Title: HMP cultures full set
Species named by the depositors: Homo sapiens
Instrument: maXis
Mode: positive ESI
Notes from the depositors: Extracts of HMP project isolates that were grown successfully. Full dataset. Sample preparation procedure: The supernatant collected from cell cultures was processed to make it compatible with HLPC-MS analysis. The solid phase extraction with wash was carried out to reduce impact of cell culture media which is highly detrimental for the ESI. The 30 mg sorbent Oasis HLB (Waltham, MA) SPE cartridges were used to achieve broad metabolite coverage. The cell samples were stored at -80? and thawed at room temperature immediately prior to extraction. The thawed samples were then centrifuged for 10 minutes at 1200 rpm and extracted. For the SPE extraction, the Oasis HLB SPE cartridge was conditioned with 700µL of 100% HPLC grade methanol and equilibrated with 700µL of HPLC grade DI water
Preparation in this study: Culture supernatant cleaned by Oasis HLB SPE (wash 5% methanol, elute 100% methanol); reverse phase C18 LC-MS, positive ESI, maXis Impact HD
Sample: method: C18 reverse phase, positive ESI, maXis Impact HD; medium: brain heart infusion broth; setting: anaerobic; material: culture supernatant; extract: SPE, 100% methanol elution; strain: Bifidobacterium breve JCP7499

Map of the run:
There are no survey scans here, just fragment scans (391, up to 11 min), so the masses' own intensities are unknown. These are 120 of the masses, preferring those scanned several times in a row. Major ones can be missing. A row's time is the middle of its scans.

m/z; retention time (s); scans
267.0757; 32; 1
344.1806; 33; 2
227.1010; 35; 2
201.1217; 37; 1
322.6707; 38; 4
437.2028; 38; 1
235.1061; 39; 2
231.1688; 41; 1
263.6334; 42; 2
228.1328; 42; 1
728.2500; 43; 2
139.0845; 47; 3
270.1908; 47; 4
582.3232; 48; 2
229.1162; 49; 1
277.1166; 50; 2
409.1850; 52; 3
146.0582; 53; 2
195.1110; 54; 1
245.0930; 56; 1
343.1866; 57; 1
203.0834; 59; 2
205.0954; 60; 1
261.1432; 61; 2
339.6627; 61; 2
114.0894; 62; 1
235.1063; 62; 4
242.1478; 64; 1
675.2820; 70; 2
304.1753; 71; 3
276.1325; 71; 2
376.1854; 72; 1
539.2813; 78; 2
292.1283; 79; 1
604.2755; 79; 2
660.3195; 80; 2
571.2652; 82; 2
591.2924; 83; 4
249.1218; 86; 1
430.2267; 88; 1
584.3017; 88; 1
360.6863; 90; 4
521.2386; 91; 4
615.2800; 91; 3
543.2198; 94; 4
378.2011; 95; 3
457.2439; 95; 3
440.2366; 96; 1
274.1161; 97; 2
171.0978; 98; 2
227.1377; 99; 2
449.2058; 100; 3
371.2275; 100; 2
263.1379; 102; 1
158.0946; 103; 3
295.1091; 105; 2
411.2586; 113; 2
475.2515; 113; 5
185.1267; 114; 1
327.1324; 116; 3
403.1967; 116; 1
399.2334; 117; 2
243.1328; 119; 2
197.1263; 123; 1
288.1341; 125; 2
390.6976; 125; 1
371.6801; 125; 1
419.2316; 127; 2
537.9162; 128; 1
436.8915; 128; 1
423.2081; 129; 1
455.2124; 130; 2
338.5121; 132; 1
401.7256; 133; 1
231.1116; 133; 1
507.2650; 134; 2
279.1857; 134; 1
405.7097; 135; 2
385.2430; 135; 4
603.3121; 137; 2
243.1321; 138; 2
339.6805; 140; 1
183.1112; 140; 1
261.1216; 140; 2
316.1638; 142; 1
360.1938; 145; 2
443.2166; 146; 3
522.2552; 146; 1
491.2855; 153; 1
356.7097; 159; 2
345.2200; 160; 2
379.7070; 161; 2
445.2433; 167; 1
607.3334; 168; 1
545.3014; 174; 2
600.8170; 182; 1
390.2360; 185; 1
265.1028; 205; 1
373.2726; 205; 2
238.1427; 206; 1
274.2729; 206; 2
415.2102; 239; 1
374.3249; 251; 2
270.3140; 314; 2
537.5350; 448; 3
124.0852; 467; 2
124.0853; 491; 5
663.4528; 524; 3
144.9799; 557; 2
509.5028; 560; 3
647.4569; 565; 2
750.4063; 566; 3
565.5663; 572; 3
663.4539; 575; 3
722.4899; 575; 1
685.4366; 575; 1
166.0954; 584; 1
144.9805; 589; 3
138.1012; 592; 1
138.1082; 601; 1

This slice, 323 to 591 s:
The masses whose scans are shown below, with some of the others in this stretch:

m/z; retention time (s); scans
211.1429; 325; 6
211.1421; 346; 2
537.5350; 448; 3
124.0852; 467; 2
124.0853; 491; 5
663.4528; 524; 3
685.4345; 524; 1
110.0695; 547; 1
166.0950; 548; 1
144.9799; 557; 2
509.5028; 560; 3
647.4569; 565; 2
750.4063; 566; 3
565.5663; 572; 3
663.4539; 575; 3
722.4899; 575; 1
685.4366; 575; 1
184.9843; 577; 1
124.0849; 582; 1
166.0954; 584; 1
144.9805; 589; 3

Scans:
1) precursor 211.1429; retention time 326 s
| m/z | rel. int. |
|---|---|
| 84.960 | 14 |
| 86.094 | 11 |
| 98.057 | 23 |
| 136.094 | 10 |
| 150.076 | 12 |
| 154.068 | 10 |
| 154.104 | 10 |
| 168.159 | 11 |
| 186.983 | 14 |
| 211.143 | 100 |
Ion formula probably C11H19N2O2+. This scan alone may not settle the call.

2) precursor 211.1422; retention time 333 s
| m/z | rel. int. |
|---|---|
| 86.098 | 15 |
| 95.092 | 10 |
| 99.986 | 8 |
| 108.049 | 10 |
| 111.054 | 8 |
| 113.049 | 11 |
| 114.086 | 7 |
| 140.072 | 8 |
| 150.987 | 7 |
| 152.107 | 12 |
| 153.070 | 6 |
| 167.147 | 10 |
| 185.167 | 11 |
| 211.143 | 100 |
The ion is C11H19N2O2+. This scan alone may not settle the call.

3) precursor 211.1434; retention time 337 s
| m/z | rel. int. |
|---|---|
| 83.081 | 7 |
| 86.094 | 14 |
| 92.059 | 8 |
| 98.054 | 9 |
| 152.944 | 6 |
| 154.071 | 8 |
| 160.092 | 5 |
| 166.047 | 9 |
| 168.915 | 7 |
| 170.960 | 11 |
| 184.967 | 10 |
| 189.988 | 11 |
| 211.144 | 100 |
The ion is C11H19N2O2+. This scan alone may not settle the call.

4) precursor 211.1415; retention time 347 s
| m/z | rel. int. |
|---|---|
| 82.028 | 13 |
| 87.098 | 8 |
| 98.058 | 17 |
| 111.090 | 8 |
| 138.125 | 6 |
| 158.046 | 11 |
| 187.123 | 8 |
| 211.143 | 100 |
Ion formula probably C9H20N2NaO2+.
Peaks:
  82.028 = C4H4NO+
  98.058 = C3H9NNaO+
  111.090 = C6H11N2+
  138.125 = C7H17NNa+ (loss of C2H3NO2)
  211.143 = C9H20N2NaO2+ (precursor)

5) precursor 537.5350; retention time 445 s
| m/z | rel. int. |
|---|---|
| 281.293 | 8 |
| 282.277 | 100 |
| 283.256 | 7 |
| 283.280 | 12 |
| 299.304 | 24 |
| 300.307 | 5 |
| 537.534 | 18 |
[M+H]+ of C34H68N2O2; a weak lead is N-[2-(hexadecanoylamino)ethyl]hexadecanamide, CCCCCCCCCCCCCCCC(=O)NCCNC(=O)CCCCCCCCCCCCCCC or something close to it. Likely class: Fatty Acyls. This scan alone may not settle the call.
Peaks:
  281.293 = C18H37N2+
  282.277 = C18H36NO+
  299.304 = C18H39N2O+
  537.534 = C34H69N2O2+ (precursor)

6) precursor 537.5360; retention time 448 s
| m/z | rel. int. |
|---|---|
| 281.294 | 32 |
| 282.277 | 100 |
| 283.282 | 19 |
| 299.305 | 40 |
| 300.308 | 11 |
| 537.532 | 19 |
[M+H]+ of C34H68N2O2; a weak lead is N-[2-(hexadecanoylamino)ethyl]hexadecanamide, CCCCCCCCCCCCCCCC(=O)NCCNC(=O)CCCCCCCCCCCCCCC or something close to it. This scan alone may not settle the call.
Peaks:
  281.294 = C18H37N2+
  282.277 = C18H36NO+
  299.305 = C18H39N2O+
  537.532 = C34H69N2O2+ (precursor)

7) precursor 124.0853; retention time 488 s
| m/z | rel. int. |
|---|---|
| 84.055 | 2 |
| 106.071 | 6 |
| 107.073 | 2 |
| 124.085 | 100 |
Ion formula probably C4H11N3Na+. This scan alone may not settle the call.

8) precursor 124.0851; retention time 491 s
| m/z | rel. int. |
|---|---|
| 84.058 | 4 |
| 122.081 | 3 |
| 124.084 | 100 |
Ion formula probably C4H11N3Na+. This scan alone may not settle the call.

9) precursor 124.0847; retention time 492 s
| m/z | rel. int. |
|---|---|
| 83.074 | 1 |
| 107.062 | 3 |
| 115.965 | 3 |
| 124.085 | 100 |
Ion formula probably C4H11N3Na+. This scan alone may not settle the call.

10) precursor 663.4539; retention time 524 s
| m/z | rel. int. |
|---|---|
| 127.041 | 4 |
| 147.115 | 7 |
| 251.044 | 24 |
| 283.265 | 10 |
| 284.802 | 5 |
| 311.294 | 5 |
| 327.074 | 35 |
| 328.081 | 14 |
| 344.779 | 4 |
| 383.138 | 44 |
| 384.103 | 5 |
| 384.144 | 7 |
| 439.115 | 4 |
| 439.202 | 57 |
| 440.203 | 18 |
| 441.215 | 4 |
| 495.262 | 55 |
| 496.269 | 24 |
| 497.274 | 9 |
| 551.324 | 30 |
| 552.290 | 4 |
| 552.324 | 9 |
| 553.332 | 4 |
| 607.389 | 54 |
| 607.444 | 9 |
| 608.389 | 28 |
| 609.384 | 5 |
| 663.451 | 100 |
Likely Tris(2,4-di-tert-butylphenyl)phosphate, CC(C)(C)c1ccc(OP(=O)(Oc2ccc(C(C)(C)C)cc2C(C)(C)C)Oc2ccc(C(C)(C)C)cc2C(C)(C)C)c(C(C)(C)C)c1 (C42H63O4P, [M+H]+).
Peaks:
  383.138 = C22H24O4P+
  439.202 = C26H32O4P+
  441.215 = C26H34O4P+
  495.262 = C30H40O4P+
  496.269 = C30H41O4P+•
  551.324 = C34H48O4P+
  607.389 = C38H56O4P+ (loss of C4H8)
  663.451 = C42H64O4P+ (precursor)
Candidates for C42H63O4P [M+H]+, with the chance of each:
  79% Tris(2,4-di-tert-butylphenyl)phosphate, CC(C)(C)c1ccc(OP(=O)(Oc2ccc(C(C)(C)C)cc2C(C)(C)C)Oc2ccc(C(C)(C)C)cc2C(C)(C)C)c(C(C)(C)C)c1
  21% none of these

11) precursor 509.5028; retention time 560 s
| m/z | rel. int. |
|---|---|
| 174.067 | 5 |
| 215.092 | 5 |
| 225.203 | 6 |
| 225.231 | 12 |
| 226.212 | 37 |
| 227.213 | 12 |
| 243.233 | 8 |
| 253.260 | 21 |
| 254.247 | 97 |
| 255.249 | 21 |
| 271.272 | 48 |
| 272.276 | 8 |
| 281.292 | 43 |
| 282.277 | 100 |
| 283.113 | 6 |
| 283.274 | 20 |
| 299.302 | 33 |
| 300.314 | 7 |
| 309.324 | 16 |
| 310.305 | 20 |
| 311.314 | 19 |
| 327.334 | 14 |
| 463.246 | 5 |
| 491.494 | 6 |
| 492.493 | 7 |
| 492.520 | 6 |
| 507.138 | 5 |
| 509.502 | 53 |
[M+H]+ of C32H64N2O2; probably N-[2-(tetradecanoylamino)ethyl]hexadecanamide, CCCCCCCCCCCCCCCC(=O)NCCNC(=O)CCCCCCCCCCCCC or a near isomer.
Peaks:
  225.231 = C14H29N2+
  254.247 = C16H32NO+
  271.272 = C16H35N2O+
  282.277 = C18H36NO+
  283.274 = C17H35N2O+
  309.324 = C20H41N2+
  327.334 = C20H43N2O+
  491.494 = C32H63N2O+ (loss of H2O)
  509.502 = C32H65N2O2+ (precursor)

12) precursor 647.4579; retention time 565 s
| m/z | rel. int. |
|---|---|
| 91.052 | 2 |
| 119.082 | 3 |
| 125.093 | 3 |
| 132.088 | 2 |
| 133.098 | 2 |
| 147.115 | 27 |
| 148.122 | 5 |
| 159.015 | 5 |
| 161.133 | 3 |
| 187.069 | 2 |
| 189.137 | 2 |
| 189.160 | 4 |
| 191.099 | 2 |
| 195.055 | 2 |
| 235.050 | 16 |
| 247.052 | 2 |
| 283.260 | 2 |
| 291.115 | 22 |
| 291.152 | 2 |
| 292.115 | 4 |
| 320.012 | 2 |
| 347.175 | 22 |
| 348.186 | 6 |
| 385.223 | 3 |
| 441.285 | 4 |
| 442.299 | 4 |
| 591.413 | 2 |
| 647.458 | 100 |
The ion is C42H64O3P+.
Peaks:
  161.133 = C12H17+
  235.050 = C12H12O3P+
  347.175 = C20H28O3P+
  647.458 = C42H64O3P+ (precursor)

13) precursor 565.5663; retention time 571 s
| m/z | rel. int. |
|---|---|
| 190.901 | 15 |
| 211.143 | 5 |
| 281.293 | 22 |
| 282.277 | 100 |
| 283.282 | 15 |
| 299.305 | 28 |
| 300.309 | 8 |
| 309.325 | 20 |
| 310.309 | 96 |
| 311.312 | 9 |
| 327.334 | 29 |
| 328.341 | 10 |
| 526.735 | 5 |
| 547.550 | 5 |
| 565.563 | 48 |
[M+H]+ of C36H72N2O2; probably N-[2-(hexadecanoylamino)ethyl]octadecanamide, CCCCCCCCCCCCCCCCCC(=O)NCCNC(=O)CCCCCCCCCCCCCCC or a near isomer.
Peaks:
  281.293 = C18H37N2+
  282.277 = C18H36NO+
  299.305 = C18H39N2O+
  309.325 = C20H41N2+
  310.309 = C20H40NO+
  327.334 = C20H43N2O+
  547.550 = C36H71N2O+ (loss of H2O)
  565.563 = C36H73N2O2+ (precursor)

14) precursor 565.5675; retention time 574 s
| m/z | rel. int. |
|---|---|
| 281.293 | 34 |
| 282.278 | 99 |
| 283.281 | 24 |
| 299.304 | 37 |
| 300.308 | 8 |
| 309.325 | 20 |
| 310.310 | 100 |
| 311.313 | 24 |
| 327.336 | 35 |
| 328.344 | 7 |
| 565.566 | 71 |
[M+H]+ of C36H72N2O2; probably N-[2-(hexadecanoylamino)ethyl]octadecanamide, CCCCCCCCCCCCCCCCCC(=O)NCCNC(=O)CCCCCCCCCCCCCCC or a near isomer.
Peaks:
  281.293 = C18H37N2+
  282.278 = C18H36NO+
  299.304 = C18H39N2O+
  309.325 = C20H41N2+
  310.310 = C20H40NO+
  327.336 = C20H43N2O+
  565.566 = C36H73N2O2+ (precursor)

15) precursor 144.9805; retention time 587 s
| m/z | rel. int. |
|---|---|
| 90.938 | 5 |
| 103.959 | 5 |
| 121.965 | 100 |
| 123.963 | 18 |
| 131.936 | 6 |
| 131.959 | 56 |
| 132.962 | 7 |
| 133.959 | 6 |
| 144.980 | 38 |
Likely inorganic or metal-containing ion.

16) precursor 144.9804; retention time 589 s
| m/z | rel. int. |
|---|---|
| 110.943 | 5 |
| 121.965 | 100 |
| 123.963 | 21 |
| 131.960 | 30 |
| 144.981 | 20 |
Likely inorganic or metal-containing ion.

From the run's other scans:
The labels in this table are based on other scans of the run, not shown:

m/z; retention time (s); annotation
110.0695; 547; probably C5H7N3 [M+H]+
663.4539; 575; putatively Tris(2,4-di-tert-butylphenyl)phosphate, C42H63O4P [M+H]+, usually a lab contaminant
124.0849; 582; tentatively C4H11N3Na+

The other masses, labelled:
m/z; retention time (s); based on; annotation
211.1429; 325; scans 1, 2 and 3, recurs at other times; tentatively C11H19N2O2+ (perhaps background, or a peak's tail)
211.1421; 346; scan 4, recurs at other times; tentatively C9H20N2NaO2+ (perhaps background, or a peak's tail)
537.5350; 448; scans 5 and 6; tentatively N-[2-(hexadecanoylamino)ethyl]hexadecanamide or an isomer, C34H68N2O2 [M+H]+, usually a lab contaminant
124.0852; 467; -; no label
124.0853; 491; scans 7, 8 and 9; tentatively C4H11N3Na+
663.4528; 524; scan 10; likely Tris(2,4-di-tert-butylphenyl)phosphate, C42H63O4P [M+H]+, usually a lab contaminant
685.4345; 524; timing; probably [M+Na]+ of the molecule that gives 663.4528 (likely Tris(2,4-di-tert-butylphenyl)phosphate), usually a lab contaminant
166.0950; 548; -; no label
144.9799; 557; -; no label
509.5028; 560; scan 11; likely N-[2-(tetradecanoylamino)ethyl]hexadecanamide or an isomer, C32H64N2O2 [M+H]+, usually a lab contaminant
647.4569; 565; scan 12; C42H64O3P+
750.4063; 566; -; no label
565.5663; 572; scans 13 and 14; likely N-[2-(hexadecanoylamino)ethyl]octadecanamide or an isomer, C36H72N2O2 [M+H]+, usually a lab contaminant
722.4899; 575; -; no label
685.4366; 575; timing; probably [M+Na]+ of the molecule that gives 663.4539 (putatively Tris(2,4-di-tert-butylphenyl)phosphate), usually a lab contaminant
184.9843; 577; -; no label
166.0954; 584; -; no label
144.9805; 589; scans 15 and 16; probably an inorganic or metal-containing ion

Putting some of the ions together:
- At 524 s, 2 masses probably come from one molecule, likely Tris(2,4-di-tert-butylphenyl)phosphate (C42H63O4P), usually a lab contaminant: 663.4528 [M+H]+ and 685.4345 [M+Na]+.
- At 575 s, 2 masses probably come from one molecule, putatively Tris(2,4-di-tert-butylphenyl)phosphate (C42H63O4P), usually a lab contaminant: 663.4539 [M+H]+ and 685.4366 [M+Na]+.